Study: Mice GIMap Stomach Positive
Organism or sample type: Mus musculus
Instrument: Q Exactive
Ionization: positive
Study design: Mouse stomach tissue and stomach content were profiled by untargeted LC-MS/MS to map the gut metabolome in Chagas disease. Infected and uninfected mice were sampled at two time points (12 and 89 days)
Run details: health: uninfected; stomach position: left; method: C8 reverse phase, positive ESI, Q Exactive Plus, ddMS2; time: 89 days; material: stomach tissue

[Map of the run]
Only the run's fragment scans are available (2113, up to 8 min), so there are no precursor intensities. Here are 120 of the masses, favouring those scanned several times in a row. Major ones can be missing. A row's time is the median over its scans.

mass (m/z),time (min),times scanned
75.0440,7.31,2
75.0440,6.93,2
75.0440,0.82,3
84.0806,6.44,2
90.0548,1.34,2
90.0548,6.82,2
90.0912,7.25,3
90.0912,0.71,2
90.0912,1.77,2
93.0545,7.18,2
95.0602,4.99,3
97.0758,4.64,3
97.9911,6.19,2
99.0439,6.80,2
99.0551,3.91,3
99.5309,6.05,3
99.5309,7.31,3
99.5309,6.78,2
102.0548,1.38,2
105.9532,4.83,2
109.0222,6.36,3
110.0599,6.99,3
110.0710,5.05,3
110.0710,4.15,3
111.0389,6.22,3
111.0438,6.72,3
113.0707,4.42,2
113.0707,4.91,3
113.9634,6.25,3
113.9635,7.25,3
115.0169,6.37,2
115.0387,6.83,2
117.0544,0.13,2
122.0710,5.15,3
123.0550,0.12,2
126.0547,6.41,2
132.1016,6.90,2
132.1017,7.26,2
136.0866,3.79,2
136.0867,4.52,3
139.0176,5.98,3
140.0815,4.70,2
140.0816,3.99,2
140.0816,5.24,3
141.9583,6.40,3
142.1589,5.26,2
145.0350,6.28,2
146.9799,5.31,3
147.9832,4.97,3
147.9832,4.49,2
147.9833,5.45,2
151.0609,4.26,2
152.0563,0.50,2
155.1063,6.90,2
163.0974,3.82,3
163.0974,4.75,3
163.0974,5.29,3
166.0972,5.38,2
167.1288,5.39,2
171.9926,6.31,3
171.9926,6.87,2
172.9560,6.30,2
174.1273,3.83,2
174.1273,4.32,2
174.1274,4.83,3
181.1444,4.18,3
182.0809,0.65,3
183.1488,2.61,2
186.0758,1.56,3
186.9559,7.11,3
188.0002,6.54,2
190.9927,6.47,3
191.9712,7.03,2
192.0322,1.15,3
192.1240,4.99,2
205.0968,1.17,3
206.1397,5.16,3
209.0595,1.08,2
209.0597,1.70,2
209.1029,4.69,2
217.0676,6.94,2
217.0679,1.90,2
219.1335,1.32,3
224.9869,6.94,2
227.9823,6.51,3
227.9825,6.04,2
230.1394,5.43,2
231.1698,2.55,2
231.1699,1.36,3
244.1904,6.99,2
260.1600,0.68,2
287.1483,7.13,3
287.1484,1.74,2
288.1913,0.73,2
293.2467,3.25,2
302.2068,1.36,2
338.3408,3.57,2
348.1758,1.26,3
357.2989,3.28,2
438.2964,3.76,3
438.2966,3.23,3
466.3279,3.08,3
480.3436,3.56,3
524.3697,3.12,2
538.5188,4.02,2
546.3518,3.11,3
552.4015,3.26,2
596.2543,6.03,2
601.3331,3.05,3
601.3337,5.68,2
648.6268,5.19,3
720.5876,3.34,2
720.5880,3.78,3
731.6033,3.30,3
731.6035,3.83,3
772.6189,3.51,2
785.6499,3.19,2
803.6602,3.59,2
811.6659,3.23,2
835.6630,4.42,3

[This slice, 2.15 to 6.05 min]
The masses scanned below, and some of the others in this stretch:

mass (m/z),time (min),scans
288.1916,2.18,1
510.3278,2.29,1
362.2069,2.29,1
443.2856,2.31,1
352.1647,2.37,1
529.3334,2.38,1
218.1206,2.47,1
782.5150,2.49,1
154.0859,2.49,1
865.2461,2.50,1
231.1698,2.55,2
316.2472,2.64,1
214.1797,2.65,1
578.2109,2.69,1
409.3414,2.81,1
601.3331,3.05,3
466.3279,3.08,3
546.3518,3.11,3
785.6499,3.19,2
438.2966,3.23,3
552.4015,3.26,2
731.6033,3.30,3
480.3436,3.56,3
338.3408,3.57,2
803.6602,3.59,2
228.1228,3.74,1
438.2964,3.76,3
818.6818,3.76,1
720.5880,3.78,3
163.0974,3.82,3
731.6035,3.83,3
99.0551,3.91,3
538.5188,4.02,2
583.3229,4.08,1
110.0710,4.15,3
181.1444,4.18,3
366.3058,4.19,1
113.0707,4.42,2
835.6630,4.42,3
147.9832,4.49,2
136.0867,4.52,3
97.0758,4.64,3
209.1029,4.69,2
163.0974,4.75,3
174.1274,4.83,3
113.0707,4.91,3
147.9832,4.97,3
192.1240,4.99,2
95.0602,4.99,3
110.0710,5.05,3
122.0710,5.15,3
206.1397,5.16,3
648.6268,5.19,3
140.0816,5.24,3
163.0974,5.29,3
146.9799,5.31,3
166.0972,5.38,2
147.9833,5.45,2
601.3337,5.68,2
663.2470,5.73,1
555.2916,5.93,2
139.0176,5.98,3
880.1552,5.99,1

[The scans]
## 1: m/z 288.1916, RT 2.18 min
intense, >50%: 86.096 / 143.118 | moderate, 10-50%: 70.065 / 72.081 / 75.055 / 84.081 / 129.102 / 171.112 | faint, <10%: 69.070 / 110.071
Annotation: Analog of Gly-Ile (CCC(C)C(NC(=O)CN)C(=O)O); mass difference +99.0684, +C5H9NO. That gives C13H25N3O4 ([M+H]+). Most simply a valine-size residue added, position undetermined. The formula is firmer than the structure.
Peaks: 69.070: C5H9+; 70.065: C4H8N+; 72.081: C4H10N+; 75.055: C2H7N2O+; 84.081: C5H10N+; 86.096: C5H12N+; 110.071: C5H8N3+ (C8H18O4 lost); 129.102: C6H13N2O+ (C7H13NO3 lost); 143.118: C7H15N2O+ (C6H11NO3 lost); 171.112: C8H15N2O2+ (C5H11NO2 lost)

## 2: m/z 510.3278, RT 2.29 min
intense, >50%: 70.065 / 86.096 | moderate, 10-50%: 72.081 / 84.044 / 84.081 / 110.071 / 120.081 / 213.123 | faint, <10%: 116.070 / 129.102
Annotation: Ion C25H44N5O6+, likely [M+H]+ of C25H43N5O6; structure open.
Peaks: 70.065: C4H8N+; 72.081: C4H10N+; 84.044: C4H6NO+; 84.081: C5H10N+; 86.096: C5H12N+; 110.071: C5H8N3+; 116.070: C5H10NO2+; 120.081: C8H10N+; 129.102: C6H13N2O+; 213.123: C10H17N2O3+
Structure candidates for C25H43N5O6 [M+H]+, most likely first: CC(C)CC(N)C(=O)NC(CC(C)C)C(=O)NC(C)C(=O)N1CCCC1C(=O)N1CCCC1C(=O)O (in silico) 0.06; CCC(C)C(N)C(=O)NC(C(=O)NC(C)C(=O)N1CCCC1C(=O)N1CCCC1C(=O)O)C(C)CC (in silico) 0.03; CCC(C)C(NC(=O)C(N)CC(C)C)C(=O)NC(C)C(=O)N1CCCC1C(=O)N1CCCC1C(=O)O (in silico) 0.03; not listed 0.88

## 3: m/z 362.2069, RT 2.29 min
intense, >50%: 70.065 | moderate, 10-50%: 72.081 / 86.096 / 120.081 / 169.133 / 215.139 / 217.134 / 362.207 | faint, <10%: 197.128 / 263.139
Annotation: Ion C19H28N3O4+, likely [M+H]+ of C19H27N3O4; structure open.
Peaks: 70.065: C4H8N+; 72.081: C4H10N+; 86.096: C5H12N+; 120.081: C8H10N+; 169.133: C9H17N2O+ (C10H11NO3 lost); 197.128: C10H17N2O2+ (C9H11NO2 lost); 215.139: C10H19N2O3+ (C9H9NO lost); 263.139: C14H19N2O3+ (C5H9NO lost); 362.207: C19H28N3O4+ (precursor)
Structure candidates for C19H27N3O4 [M+H]+, most likely first: Pro-Phe-Val, CC(C)C(NC(=O)C(Cc1ccccc1)NC(=O)C1CCCN1)C(=O)O 0.09; Phe-Pro-Val, CC(C)C(NC(=O)C1CCCN1C(=O)C(N)Cc1ccccc1)C(=O)O 0.03; not listed 0.88

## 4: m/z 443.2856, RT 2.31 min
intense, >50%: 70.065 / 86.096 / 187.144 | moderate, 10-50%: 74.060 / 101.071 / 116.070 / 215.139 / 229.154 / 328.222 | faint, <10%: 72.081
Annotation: Ion C21H39N4O6+, likely [M+H]+ of C21H38N4O6; structure open.
Peaks: 70.065: C4H8N+; 72.081: C4H10N+; 74.060: C3H8NO+; 86.096: C5H12N+; 101.071: C4H9N2O+; 116.070: C5H10NO2+; 187.144: C9H19N2O2+; 215.139: C10H19N2O3+; 229.154: C11H21N2O3+; 328.222: C16H30N3O4+ (C5H9NO2 lost)
Structure candidates for C21H38N4O6 [M+H]+, most likely first: CCC(C)C(NC(=O)C(N)C(C)O)C(=O)NC(C(=O)N1CCCC1C(=O)O)C(C)CC (in silico) 0.07; CCC(C)C(NC(=O)C(N)C(C)O)C(=O)NC(CC(C)C)C(=O)N1CCCC1C(=O)O (in silico) 0.04; not listed 0.89

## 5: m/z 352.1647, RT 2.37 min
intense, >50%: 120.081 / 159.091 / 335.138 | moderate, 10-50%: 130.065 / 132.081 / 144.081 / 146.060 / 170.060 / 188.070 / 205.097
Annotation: Level 3: C20H21N3O3 | [M+H]+ | Trp-Phe or isomer | NC(Cc1c[nH]c2ccccc12)C(=O)NC(Cc1ccccc1)C(=O)O. (Organic acids and derivatives > Carboxylic acids and derivatives).
Peaks: 120.081: C8H10N+; 130.065: C9H8N+; 132.081: C9H10N+; 144.081: C10H10N+; 146.060: C9H8NO+; 159.091: C10H11N2+ (C10H11NO3 lost); 170.060: C11H8NO+ (C9H14N2O2 lost); 188.070: C11H10NO2+ (C9H12N2O lost); 335.138: C20H19N2O3+ (NH3 lost)

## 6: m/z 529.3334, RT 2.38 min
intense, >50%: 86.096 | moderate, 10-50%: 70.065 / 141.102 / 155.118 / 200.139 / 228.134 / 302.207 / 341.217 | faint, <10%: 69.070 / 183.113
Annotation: Ion C24H45N6O7+, likely [M+H]+ of C24H44N6O7; structure open.
Peaks: 69.070: C5H9+; 70.065: C4H8N+; 86.096: C5H12N+; 141.102: C7H13N2O+; 155.118: C8H15N2O+; 183.113: C9H15N2O2+; 200.139: C9H18N3O2+; 228.134: C10H18N3O3+; 302.207: C14H28N3O4+; 341.217: C16H29N4O4+ (C8H16N2O3 lost)

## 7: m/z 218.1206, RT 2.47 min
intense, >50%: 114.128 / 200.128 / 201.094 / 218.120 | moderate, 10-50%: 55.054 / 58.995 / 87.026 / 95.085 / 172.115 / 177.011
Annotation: Ion C10H20NO2S+, likely [M+H]+ of C10H19NO2S; structure open. Class: Carboxylic acids and derivatives.
Peaks: 55.054: C4H7+ (C6H13NO2S lost); 58.995: C2H3S+ (C8H17NO2 lost); 87.026: C4H7S+ (C6H13NO2 lost); 95.085: C7H11+ (C3H9NO2S lost); 114.128: C7H16N+ (C3H4O2S lost); 172.115: C9H18NS+ (CH2O2 lost); 201.094: C10H17O2S+ (NH3 lost); 218.120: C10H20NO2S+ (precursor)
Structure candidates for C10H19NO2S [M+H]+, most likely first: 2-hexyl-1,3-thiazolidine-4-carboxylic acid, CCCCCCC1NC(C(=O)O)CS1 0.38; not listed 0.62

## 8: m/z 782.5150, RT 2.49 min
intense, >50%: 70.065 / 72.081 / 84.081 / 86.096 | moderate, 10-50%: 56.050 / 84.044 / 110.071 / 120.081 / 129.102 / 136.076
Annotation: Small ions: 136.076 C8H10NO+, 129.102 C6H13N2O+, 120.081 C8H10N+, 110.071 C5H8N3+, 86.096 C5H12N+, 84.081 C5H10N+, 84.044 C4H6NO+, 72.081 C4H10N+, 70.065 C4H8N+, 56.050 C3H6N+. No confident formula. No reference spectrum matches.

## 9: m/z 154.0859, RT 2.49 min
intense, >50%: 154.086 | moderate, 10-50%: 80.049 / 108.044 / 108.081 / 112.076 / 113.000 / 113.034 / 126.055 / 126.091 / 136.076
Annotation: Ion formula C8H12NO2+; adduct and structure open.
Peaks: 80.049: C5H6N+ (C3H6O2 lost); 108.044: C6H6NO+ (C2H6O lost); 108.081: C7H10N+ (CH2O2 lost); 112.076: C6H10NO+ (C2H2O lost); 126.055: C6H8NO2+ (C2H4 lost); 126.091: C7H12NO+ (CO lost); 136.076: C8H10NO+ (H2O lost); 154.086: C8H12NO2+ (precursor)

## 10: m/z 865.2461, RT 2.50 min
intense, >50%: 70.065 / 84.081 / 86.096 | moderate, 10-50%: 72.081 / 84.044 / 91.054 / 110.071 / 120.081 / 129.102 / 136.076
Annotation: Small ions: 136.076 C8H10NO+, 129.102 C6H13N2O+, 120.081 C8H10N+, 110.071 C5H8N3+, 91.054 C7H7+, 86.096 C5H12N+, 84.081 C5H10N+, 84.044 C4H6NO+, 72.081 C4H10N+, 70.065 C4H8N+. No confident formula. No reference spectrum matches.

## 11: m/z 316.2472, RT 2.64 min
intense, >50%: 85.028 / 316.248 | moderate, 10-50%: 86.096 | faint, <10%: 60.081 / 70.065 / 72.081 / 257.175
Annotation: C17H33NO4, seen as [M+H]+: CAR 10:0.
Peaks: 60.081: C3H10N+; 85.028: C4H5O2+; 257.175: C14H25O4+ (C3H9N lost); 316.248: C17H34NO4+ (precursor)

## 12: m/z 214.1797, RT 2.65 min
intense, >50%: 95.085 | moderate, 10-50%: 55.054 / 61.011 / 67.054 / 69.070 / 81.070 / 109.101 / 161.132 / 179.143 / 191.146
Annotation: Ion formula C12H24NO2+; adduct and structure open.
Peaks: 55.054: C4H7+ (C8H17NO2 lost); 67.054: C5H7+ (C7H17NO2 lost); 69.070: C5H9+ (C7H15NO2 lost); 81.070: C6H9+ (C6H15NO2 lost); 95.085: C7H11+ (C5H13NO2 lost); 109.101: C8H13+ (C4H11NO2 lost); 161.132: C12H17+ (2 H2O + NH3 lost); 179.143: C12H19O+ (H2O + NH3 lost)

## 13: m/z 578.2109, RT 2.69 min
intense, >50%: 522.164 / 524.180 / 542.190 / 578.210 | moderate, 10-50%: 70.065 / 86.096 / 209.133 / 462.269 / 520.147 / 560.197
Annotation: Precursor loses 2 H2O to 542.190, 3 H2O to 524.180. Small ions: 86.096 C5H12N+, 70.065 C4H8N+. Ranked ion formulas (unconfirmed): C30H32N3O9+, score 0.17. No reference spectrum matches.

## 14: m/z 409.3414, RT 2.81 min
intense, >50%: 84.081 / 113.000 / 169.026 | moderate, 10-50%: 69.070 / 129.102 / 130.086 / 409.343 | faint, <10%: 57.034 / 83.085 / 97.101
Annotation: Likely the lipid FA 18:2 amide of lysine (C24H44N2O3, [M+H]+).

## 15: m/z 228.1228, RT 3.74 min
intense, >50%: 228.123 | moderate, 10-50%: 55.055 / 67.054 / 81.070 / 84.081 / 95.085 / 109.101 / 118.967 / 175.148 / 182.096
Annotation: Tentative composition C11H18NO4+. This spectrum alone may not be enough to confirm it.
Peaks: 55.055: C4H7+ (C7H11NO4 lost); 67.054: C5H7+ (C6H11NO4 lost); 81.070: C6H9+ (C5H9NO4 lost); 95.085: C7H11+ (C4H7NO4 lost); 109.101: C8H13+ (C3H5NO4 lost); 228.123: C11H18NO4+ (precursor)

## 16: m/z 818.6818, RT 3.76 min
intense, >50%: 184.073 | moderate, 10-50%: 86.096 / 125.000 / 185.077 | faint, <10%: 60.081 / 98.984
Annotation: Small ions: 86.096 C5H12N+, 60.081 C3H10N+. No confident formula. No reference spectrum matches.

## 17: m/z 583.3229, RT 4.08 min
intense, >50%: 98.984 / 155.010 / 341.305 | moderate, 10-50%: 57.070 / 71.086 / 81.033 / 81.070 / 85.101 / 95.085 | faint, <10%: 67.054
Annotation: Tentatively the lipid LPI 18:0 (C27H53O12P, [M+H-H2O]+).
Peaks: 57.070: C4H9+; 67.054: C5H7+; 71.086: C5H11+; 81.033: C5H5O+; 81.070: C6H9+; 85.101: C6H13+; 95.085: C7H11+; 98.984: H4O4P+; 155.010: C3H8O5P+; 341.305: C21H41O3+

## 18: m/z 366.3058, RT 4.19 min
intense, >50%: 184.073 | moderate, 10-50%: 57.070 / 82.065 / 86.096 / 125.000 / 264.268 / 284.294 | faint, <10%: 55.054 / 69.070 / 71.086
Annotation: Small ions: 86.096 C5H12N+, 82.065 C5H8N+, 69.070 C5H9+, 57.070 C4H9+. No confident formula. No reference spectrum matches.

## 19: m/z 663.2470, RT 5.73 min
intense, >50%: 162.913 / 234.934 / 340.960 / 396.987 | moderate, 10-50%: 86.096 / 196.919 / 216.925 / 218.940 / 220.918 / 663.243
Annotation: Small ions: 86.096 C5H12N+. No confident formula. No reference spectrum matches.

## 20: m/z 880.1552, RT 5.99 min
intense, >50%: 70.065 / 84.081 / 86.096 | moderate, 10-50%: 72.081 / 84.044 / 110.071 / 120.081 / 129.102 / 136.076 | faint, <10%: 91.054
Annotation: Small ions: 136.076 C8H10NO+, 129.102 C6H13N2O+, 120.081 C8H10N+, 110.071 C5H8N3+, 91.054 C7H7+, 86.096 C5H12N+, 84.081 C5H10N+, 84.044 C4H6NO+, 72.081 C4H10N+, 70.065 C4H8N+. No confident formula. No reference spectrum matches.

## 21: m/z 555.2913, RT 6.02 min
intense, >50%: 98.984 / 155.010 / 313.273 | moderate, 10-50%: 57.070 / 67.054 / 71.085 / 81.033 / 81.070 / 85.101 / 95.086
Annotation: Likely the lipid LPI 16:0 (C25H49O12P, [M+H-H2O]+).
Peaks: 57.070: C4H9+; 67.054: C5H7+; 71.085: C5H11+; 81.033: C5H5O+; 81.070: C6H9+; 85.101: C6H13+; 95.086: C7H11+; 98.984: H4O4P+; 155.010: C3H8O5P+; 313.273: C19H37O3+

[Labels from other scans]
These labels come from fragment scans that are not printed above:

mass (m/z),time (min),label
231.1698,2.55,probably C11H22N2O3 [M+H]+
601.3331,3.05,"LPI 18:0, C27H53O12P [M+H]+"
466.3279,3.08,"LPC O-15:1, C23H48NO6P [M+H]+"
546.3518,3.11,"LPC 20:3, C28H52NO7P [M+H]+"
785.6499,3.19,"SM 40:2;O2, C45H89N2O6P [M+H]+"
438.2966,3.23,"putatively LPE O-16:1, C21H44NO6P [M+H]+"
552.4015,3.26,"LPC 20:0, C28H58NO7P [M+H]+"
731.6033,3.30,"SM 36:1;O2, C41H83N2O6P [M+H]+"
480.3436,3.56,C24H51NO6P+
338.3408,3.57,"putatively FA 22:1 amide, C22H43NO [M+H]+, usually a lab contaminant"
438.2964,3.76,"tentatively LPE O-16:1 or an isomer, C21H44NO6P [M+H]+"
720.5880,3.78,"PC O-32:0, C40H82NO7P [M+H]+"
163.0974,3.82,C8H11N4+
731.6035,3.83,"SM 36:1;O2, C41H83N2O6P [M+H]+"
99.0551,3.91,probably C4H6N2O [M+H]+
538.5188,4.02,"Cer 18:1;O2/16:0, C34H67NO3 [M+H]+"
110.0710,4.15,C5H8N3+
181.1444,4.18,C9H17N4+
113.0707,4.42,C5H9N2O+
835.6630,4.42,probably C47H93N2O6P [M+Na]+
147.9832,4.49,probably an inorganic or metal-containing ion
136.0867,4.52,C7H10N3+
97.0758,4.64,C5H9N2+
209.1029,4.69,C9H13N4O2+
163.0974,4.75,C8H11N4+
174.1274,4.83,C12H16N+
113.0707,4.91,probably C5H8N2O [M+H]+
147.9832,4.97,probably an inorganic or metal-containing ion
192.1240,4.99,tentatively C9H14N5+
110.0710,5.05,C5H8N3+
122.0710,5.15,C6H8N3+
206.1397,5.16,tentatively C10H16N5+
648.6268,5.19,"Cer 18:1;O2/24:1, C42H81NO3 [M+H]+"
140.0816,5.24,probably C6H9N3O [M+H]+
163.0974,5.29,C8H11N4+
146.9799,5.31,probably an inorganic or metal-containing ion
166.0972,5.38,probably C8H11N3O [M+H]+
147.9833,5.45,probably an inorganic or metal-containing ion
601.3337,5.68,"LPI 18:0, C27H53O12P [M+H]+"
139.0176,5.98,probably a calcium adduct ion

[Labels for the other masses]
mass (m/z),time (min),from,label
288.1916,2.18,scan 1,probably C13H25N3O4 [M+H]+
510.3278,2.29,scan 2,probably C25H43N5O6 [M+H]+
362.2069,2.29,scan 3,probably C19H27N3O4 [M+H]+
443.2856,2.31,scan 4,probably C21H38N4O6 [M+H]+
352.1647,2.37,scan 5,"tentatively Trp-Phe or an isomer, C20H21N3O3 [M+H]+"
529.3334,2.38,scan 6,probably C24H44N6O7 [M+H]+
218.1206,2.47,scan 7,probably C10H19NO2S [M+H]+
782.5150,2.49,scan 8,no label
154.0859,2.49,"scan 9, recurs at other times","C8H12NO2+ (perhaps background, or a peak's tail)"
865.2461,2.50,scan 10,no label
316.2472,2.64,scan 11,"putatively CAR 10:0, C17H33NO4 [M+H]+"
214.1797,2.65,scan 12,C12H24NO2+
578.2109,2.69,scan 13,no label
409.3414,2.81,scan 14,"likely FA 18:2 amide of lysine, C24H44N2O3 [M+H]+"
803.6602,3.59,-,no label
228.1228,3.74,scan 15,tentatively C11H18NO4+
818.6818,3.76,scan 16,no label
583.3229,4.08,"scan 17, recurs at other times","tentatively LPI 18:0, C27H53O12P [M+H-H2O]+ (perhaps background, or a peak's tail)"
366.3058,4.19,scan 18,no label
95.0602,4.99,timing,probably [M+H-H2O]+ of the molecule that gives 113.0707 (C5H8N2O)
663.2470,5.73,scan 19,no label
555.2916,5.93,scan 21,"likely LPI 16:0, C25H49O12P [M+H-H2O]+"
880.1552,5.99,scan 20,no label

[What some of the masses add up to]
- At 4.91 min, 2 masses probably come from one molecule, C5H8N2O: 113.0707 [M+H]+ and 95.0602 [M+H-H2O]+.